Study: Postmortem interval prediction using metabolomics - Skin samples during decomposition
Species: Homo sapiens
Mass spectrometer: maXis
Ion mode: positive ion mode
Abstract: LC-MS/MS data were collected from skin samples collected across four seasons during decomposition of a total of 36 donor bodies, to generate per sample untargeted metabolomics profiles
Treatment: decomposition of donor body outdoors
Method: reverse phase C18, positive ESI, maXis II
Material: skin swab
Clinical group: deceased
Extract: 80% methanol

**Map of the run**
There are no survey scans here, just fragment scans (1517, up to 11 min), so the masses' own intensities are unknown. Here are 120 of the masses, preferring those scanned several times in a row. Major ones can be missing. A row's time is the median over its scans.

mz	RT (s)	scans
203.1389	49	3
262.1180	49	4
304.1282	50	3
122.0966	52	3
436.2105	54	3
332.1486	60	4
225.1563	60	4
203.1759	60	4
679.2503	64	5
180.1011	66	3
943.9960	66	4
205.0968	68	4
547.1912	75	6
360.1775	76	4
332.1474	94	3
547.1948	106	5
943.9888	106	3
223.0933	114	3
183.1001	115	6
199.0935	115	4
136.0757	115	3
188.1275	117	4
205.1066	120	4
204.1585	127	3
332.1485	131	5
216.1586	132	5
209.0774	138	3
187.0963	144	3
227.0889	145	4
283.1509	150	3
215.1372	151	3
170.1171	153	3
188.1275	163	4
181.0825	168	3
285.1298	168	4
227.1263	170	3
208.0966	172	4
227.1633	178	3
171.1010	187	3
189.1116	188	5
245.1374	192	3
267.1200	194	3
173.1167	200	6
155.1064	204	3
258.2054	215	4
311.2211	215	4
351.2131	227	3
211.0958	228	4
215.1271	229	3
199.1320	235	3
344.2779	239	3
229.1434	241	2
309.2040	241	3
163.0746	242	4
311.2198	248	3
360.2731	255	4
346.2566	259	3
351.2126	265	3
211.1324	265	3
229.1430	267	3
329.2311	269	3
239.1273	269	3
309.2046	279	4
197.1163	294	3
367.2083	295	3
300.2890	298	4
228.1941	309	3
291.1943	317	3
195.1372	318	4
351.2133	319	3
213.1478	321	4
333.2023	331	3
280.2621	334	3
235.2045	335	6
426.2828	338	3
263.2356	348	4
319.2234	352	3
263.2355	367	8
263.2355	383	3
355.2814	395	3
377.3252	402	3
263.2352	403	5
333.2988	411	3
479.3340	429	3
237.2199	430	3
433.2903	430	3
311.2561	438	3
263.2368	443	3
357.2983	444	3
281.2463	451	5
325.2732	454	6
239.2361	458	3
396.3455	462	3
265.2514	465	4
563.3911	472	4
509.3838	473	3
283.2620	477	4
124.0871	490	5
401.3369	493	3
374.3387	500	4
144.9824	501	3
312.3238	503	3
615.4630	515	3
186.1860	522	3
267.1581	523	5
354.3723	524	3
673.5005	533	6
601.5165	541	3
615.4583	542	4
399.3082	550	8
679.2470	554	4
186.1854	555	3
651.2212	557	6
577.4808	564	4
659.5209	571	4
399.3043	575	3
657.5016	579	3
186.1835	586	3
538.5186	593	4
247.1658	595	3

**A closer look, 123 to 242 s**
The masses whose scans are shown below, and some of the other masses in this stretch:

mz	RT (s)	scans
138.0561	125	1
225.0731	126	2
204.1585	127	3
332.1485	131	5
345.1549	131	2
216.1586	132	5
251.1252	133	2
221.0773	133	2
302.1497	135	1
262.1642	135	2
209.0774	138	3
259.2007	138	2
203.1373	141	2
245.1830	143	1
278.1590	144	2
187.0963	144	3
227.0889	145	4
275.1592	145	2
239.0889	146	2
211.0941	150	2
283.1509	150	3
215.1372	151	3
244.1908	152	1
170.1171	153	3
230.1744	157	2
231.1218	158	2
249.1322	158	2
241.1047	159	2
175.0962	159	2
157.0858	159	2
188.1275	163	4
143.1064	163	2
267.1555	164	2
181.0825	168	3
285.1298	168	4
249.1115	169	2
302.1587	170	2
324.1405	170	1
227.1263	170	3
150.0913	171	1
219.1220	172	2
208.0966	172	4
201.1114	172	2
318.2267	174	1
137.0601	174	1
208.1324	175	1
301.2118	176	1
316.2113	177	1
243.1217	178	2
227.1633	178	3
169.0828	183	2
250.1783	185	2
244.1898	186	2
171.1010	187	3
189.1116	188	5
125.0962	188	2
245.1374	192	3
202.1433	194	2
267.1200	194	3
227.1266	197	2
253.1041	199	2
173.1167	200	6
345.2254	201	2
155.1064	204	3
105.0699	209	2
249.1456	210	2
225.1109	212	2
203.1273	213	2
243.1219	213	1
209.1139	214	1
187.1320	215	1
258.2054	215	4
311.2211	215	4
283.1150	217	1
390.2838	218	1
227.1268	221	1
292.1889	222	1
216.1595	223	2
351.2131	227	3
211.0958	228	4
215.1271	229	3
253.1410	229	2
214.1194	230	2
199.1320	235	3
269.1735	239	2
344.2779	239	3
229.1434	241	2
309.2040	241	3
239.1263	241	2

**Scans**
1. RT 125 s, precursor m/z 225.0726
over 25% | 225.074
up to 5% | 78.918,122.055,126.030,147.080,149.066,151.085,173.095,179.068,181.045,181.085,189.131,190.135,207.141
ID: Losses from the precursor: CO2 to 181.085, CH2O2 to 179.068.

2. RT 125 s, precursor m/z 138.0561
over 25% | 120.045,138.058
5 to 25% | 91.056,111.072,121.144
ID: Best ion formula, uncertain: C7H8NO2+. A better scan would help confirm this. Confidence 0.84.
Peak formulas, by exact mass: 120.045 = C7H6NO+

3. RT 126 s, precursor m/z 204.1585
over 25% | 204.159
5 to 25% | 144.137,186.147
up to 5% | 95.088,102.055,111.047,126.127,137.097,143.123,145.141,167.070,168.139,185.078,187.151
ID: Ion C10H22NO3+, likely [M+H]+ of C10H21NO3; structure open. Confidence 0.98. Class: Carboxylic acids and derivatives.
Peak formulas, by exact mass: 204.159 = C10H22NO3+ precursor; 186.147 = C10H20NO2+; 168.139 = C10H18NO+; 144.137 = C8H18NO+; 126.127 = C8H16N+; 102.055 = C4H8NO2+

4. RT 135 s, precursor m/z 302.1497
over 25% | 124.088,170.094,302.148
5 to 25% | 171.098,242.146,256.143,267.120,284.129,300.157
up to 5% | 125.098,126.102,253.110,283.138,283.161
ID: Ion C16H20N3O3+, likely [M+H]+ of C16H19N3O3; structure open. Confidence 0.78.
Peak formulas, by exact mass: 302.148 = C16H20N3O3+ precursor; 256.143 = C15H18N3O+; 126.102 = C6H12N3+; 124.088 = C6H10N3+

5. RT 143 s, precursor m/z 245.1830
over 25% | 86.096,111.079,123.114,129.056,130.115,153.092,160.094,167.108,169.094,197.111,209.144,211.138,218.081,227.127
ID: Low-mass fragments fit 86.096 C5H12N+. Often a marker: 86.096 (leucine or isoleucine immonium); isomers are possible.

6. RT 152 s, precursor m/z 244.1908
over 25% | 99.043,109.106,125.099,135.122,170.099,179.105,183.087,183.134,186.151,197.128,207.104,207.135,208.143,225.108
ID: Best ion formula, uncertain: C13H26NO3+. A better scan would help confirm this. Much of the strong signal is not assigned to this ion.

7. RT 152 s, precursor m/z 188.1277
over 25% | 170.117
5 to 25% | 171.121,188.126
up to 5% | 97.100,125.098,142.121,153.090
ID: Ion C9H18NO3+, likely [M+H]+ of C9H17NO3; structure open. Confidence 0.98. Class: Fatty Acyls.
Ranked candidates for C9H17NO3 [M+H]+: 9-amino-9-oxononanoic acid, NC(=O)CCCCCCCC(=O)O, p=0.31; 3-(2-amino-2-oxoethyl)-5-methylhexanoic acid, CC(C)CC(CC(N)=O)CC(=O)O, p=0.05; something else, p=0.64
Peak formulas, by exact mass: 188.126 = C9H18NO3+ precursor; 170.117 = C9H16NO2+

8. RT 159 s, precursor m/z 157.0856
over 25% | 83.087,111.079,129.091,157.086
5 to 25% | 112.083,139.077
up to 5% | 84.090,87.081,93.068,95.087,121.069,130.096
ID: Composition C8H13O3+; not identified further. Confidence 1.00.
Peak formulas, by exact mass: 157.086 = C8H13O3+ precursor; 139.077 = C8H11O2+; 129.091 = C7H13O2+; 111.079 = C7H11O+; 83.087 = C6H11+

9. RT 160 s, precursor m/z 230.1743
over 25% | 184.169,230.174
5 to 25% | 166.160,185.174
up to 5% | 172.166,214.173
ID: Ion C12H24NO3+, likely [M+H]+ of C12H23NO3; structure open. Confidence 0.99. Class: Carboxylic acids and derivatives.
Peak formulas, by exact mass: 230.174 = C12H24NO3+ precursor; 184.169 = C11H22NO+; 166.160 = C11H20N+

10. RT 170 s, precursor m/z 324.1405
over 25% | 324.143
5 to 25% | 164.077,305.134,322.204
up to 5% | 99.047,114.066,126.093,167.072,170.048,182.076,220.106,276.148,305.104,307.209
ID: Best ion formula, uncertain: C14H23NNaO6+. Another ion of the same compound would help confirm this.

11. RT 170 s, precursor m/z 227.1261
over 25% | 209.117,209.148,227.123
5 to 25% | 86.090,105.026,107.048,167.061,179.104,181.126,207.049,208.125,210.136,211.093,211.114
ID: Losses from the precursor: H2O to 209.117.

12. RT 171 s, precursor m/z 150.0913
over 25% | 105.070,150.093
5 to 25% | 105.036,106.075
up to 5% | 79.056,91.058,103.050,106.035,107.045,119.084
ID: Best ion formula, uncertain: C9H12NO+. A better scan would help confirm this. Confidence 0.86.
Peak formulas, by exact mass: 150.093 = C9H12NO+ precursor; 105.070 = C8H9+

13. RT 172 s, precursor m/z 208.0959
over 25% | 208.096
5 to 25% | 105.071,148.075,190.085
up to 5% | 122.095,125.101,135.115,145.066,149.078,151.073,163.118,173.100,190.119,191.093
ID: Ion C11H14NO3+, likely [M+H]+ of C11H13NO3; structure open. Confidence 0.83.
Ranked candidates for C11H13NO3 [M+H]+: methyl 2-oxo-2-(2-phenylethylamino)acetate, COC(=O)C(=O)NCCc1ccccc1, p=0.22; 3-oxo-3-(2-phenylethylamino)propanoic acid, O=C(O)CC(=O)NCCc1ccccc1 (in silico), p=0.14; something else, p=0.64
Peak formulas, by exact mass: 208.096 = C11H14NO3+ precursor; 190.085 = C11H12NO2+; 148.075 = C9H10NO+; 105.071 = C8H9+

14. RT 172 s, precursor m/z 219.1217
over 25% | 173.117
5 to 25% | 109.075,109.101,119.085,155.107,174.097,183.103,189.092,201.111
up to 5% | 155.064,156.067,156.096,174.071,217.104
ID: Ion C10H19O5+, likely [M+H]+ of C10H18O5; structure open. A better scan would help confirm this. Confidence 0.92.
Ranked candidates for C10H18O5 [M+H]+: 2-Hydroxydecanedioic acid, O=C(O)CCCCCCCC(O)C(=O)O, p=0.26; something else, p=0.74
Peak formulas, by exact mass: 201.111 = C10H17O4+; 183.103 = C10H15O3+; 173.117 = C9H17O3+; 155.107 = C9H15O2+; 119.085 = C9H11+; 109.101 = C8H13+

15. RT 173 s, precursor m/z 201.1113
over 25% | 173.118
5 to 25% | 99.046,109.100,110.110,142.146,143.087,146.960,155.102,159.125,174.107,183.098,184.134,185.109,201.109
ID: Appears at about the same time as scan 14, and the two masses fit one molecule, C10H18O5, as [M+H]+ there and [M+H-H2O]+ here. The ion is then C10H17O4+.
Ranked candidates for C10H16O4 [M+H]+: Camphoric acid, CC1(C(=O)O)CCC(C(=O)O)C1(C)C, p=0.06; 1,2-dimethylcyclohexane-1,4-dicarboxylic acid, CC1CC(C(=O)O)CCC1(C)C(=O)O, p=0.05; something else, p=0.89
Peak formulas, by exact mass: 173.118 = C9H17O3+; 109.100 = C8H13+; 99.046 = C5H7O2+

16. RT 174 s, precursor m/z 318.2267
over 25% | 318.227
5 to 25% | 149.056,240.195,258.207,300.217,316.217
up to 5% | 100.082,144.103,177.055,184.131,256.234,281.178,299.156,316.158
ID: Composition C16H32NO5+; not identified further. A better scan would help confirm this.

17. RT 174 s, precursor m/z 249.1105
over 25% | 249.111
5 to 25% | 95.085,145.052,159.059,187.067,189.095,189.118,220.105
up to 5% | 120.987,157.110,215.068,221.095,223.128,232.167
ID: Best ion formula, uncertain: C14H17O4+. A better scan would help confirm this.

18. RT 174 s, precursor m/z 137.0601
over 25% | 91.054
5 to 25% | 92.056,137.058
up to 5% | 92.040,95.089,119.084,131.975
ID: Ion C8H9O2+, likely [M+H]+ of C8H8O2; structure open. A better scan would help confirm this. Confidence 0.91.
Ranked candidates for C8H8O2 [M+H]+: Phenylacetic acid, O=C(O)Cc1ccccc1, p=0.39; something else, p=0.61
Peak formulas, by exact mass: 137.058 = C8H9O2+ precursor; 91.054 = C7H7+

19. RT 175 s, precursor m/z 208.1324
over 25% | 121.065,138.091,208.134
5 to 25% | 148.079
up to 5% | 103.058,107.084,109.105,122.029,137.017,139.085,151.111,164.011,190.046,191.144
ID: Composition C12H18NO2+; not identified further. Confidence 1.00.
Peak formulas, by exact mass: 208.134 = C12H18NO2+ precursor; 151.111 = C10H15O+; 138.091 = C8H12NO+; 121.065 = C8H9O+

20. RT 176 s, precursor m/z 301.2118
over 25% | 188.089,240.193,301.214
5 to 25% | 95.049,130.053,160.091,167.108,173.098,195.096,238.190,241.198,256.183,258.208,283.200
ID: Losses from the precursor: H2O to 283.200, HNCO to 258.208.

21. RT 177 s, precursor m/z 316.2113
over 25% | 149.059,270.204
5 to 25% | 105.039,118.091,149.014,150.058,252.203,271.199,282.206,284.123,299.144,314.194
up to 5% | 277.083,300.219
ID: Best ion formula, uncertain: C16H30NO5+. A better scan would help confirm this. Confidence 0.75.
Peak formulas, by exact mass: 270.204 = C15H28NO3+; 149.059 = C9H9O2+

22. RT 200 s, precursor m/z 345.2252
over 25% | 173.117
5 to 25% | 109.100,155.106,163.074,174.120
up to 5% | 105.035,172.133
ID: Composition C18H33O6+; not identified further. Confidence 0.96.
Peak formulas, by exact mass: 173.117 = C9H17O3+; 163.074 = C10H11O2+; 155.106 = C9H15O2+; 109.100 = C8H13+

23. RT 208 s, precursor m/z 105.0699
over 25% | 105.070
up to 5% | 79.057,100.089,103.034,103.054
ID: Best ion formula, uncertain: C8H9+. A better scan would help confirm this.

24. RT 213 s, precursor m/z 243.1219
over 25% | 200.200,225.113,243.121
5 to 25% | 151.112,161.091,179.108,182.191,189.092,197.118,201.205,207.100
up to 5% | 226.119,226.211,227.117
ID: Composition C12H19O5+; not identified further. A better scan would help confirm this.

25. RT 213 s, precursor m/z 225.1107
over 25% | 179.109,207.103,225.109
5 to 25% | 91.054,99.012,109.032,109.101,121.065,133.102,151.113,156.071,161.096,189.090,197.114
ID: Composition C10H18NaO4+; not identified further. Another ion of the same compound would help confirm this.

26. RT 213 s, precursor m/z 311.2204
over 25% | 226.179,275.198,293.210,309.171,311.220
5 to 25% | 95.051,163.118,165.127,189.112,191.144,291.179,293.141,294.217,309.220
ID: Ion C18H31O4+, likely [M+H]+ of C18H30O4; structure open. Confidence 0.82.
Peak formulas, by exact mass: 311.220 = C18H31O4+ precursor; 293.210 = C18H29O3+; 275.198 = C18H27O2+; 191.144 = C13H19O+; 189.112 = C9H17O4+; 165.127 = C11H17O+; 95.051 = C6H7O+

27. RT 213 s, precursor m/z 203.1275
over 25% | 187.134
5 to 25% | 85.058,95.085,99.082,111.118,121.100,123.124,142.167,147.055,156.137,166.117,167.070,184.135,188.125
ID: Composition C10H19O4+; not identified further. A better scan would help confirm this.

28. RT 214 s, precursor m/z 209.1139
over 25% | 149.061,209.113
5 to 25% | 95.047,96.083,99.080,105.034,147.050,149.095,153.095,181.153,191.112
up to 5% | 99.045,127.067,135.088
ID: Composition C10H18NaO3+; not identified further. Another ion of the same compound would help confirm this.

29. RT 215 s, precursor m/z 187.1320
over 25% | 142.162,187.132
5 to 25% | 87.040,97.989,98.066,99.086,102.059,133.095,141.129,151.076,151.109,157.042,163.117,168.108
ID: Composition C10H19O3+; not identified further. A better scan would help confirm this.

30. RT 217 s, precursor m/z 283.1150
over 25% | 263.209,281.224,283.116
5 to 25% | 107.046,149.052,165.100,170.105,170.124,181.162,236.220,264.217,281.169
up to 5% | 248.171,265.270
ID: Best ion formula, uncertain: C12H20NaO6+. Another ion of the same compound would help confirm this. Much of the strong signal is not assigned to this ion.

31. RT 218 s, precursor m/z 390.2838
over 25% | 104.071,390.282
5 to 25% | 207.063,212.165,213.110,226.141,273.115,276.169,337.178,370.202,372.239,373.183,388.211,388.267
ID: Low-mass fragments fit 104.071 C4H10NO2+.

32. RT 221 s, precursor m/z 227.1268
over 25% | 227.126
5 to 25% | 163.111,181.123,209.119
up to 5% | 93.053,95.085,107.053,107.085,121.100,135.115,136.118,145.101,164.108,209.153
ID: Composition C12H19O4+; not identified further. Confidence 1.00.
Peak formulas, by exact mass: 227.126 = C12H19O4+ precursor; 209.119 = C12H17O3+; 181.123 = C11H17O2+; 163.111 = C11H15O+; 145.101 = C11H13+; 135.115 = C10H15+; 121.100 = C9H13+; 107.085 = C8H11+; 95.085 = C7H11+; 93.053 = C3H9O3+

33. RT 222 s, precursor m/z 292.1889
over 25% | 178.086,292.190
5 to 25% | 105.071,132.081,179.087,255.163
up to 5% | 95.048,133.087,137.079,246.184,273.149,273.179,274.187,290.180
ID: Ion C17H26NO3+, likely [M+H]+ of C17H25NO3; structure open. Confidence 0.86. Class: Carboxylic acids and derivatives.
Ranked candidates for C17H25NO3 [M+H]+: CCCCCC(=O)CC(NCCc1ccccc1)C(=O)O (in silico), p=0.18; something else, p=0.82
Peak formulas, by exact mass: 292.190 = C17H26NO3+ precursor; 246.184 = C16H24NO+; 178.086 = C10H12NO2+; 132.081 = C9H10N+; 105.071 = C8H9+

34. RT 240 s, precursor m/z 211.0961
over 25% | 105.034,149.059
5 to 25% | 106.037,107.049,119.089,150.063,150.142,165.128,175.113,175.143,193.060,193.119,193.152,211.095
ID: Ion C11H15O4+, likely [M+H]+ of C11H14O4; structure open. Confidence 0.81.
Ranked candidates for C11H14O4 [M+H]+: 2-(2-Hydroxyethoxy)ethyl benzoate, O=C(OCCOCCO)c1ccccc1, p=0.29; something else, p=0.71
Peak formulas, by exact mass: 211.095 = C11H15O4+ precursor; 149.059 = C9H9O2+; 107.049 = C7H7O+; 105.034 = C7H5O+

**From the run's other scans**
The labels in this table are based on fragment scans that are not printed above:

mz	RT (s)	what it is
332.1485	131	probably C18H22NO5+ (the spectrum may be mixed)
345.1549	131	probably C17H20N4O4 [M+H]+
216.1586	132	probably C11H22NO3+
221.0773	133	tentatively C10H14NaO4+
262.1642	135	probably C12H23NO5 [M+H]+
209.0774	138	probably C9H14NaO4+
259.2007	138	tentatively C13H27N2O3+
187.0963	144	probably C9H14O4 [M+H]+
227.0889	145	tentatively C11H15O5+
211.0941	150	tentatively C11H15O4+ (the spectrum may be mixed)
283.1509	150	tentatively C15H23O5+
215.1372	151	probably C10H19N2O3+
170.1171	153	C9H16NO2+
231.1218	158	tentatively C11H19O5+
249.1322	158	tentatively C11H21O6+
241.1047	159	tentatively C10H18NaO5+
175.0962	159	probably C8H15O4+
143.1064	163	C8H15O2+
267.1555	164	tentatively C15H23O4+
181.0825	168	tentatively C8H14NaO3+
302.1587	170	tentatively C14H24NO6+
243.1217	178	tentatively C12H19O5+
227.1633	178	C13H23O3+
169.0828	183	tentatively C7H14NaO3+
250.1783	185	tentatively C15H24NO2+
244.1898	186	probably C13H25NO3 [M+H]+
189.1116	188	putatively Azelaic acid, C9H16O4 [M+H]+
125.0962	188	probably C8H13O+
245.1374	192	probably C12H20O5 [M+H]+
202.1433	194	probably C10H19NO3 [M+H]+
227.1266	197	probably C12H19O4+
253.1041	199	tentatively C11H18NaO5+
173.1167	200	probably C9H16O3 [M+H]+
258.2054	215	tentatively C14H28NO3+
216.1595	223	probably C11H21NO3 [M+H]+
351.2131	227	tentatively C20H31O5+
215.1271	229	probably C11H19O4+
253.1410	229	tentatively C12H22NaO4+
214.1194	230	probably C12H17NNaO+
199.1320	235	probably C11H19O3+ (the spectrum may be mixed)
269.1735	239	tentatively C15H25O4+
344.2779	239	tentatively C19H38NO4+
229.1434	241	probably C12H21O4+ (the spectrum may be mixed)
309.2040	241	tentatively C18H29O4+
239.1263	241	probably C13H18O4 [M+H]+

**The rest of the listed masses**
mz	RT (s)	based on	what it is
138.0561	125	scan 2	tentatively C7H8NO2+
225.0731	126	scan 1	not assigned
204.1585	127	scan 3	probably C10H21NO3 [M+H]+
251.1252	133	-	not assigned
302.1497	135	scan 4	probably C16H19N3O3 [M+H]+
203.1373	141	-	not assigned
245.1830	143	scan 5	not assigned
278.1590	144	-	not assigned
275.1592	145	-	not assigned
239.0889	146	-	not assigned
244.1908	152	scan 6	tentatively C13H26NO3+ (the spectrum may be mixed)
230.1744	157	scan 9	probably C12H23NO3 [M+H]+
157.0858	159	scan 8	C8H13O3+
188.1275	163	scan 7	probably C9H17NO3 [M+H]+
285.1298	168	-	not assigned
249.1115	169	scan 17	tentatively C14H17O4+
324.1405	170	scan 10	tentatively C14H23NNaO6+
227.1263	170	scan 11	not assigned
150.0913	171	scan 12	tentatively C9H12NO+
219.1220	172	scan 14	probably C10H18O5 [M+H]+
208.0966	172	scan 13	probably C11H13NO3 [M+H]+
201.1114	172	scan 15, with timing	probably [M+H-H2O]+ of the molecule that gives 219.1220 (C10H18O5)
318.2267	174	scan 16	probably C16H32NO5+
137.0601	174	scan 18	probably C8H8O2 [M+H]+
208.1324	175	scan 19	C12H18NO2+
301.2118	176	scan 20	not assigned
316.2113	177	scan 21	tentatively C16H30NO5+
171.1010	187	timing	probably [M+H-H2O]+ of the molecule that gives 189.1116 (putatively Azelaic acid)
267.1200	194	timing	probably [M+Na]+ of the molecule that gives 245.1374 (C12H20O5)
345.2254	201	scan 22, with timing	probably [2M+H]+ of the molecule that gives 173.1167 (C9H16O3)
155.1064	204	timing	probably [M+H-H2O]+ of the molecule that gives 173.1167 (C9H16O3)
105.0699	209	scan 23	tentatively C8H9+
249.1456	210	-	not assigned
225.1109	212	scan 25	probably C10H18NaO4+
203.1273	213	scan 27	probably C10H19O4+
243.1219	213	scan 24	probably C12H19O5+
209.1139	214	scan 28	probably C10H18NaO3+
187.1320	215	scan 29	probably C10H19O3+
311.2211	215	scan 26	probably C18H30O4 [M+H]+
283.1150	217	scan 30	tentatively C12H20NaO6+ (the spectrum may be mixed)
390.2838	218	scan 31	not assigned
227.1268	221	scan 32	C12H19O4+
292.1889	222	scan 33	probably C17H25NO3 [M+H]+
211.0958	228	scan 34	probably C11H14O4 [M+H]+

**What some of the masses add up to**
- At 172 s, 2 masses probably come from one molecule, C10H18O5: 219.1220 [M+H]+ and 201.1114 [M+H-H2O]+.
- At 188 s, 2 masses probably come from one molecule, putatively Azelaic acid (C9H16O4): 189.1116 [M+H]+ and 171.1010 [M+H-H2O]+.
- At 192 s, 2 masses probably come from one molecule, C12H20O5: 245.1374 [M+H]+ and 267.1200 [M+Na]+.
- At 200 s, 3 masses probably come from one molecule, C9H16O3: 173.1167 [M+H]+, 155.1064 [M+H-H2O]+ and 345.2254 [2M+H]+.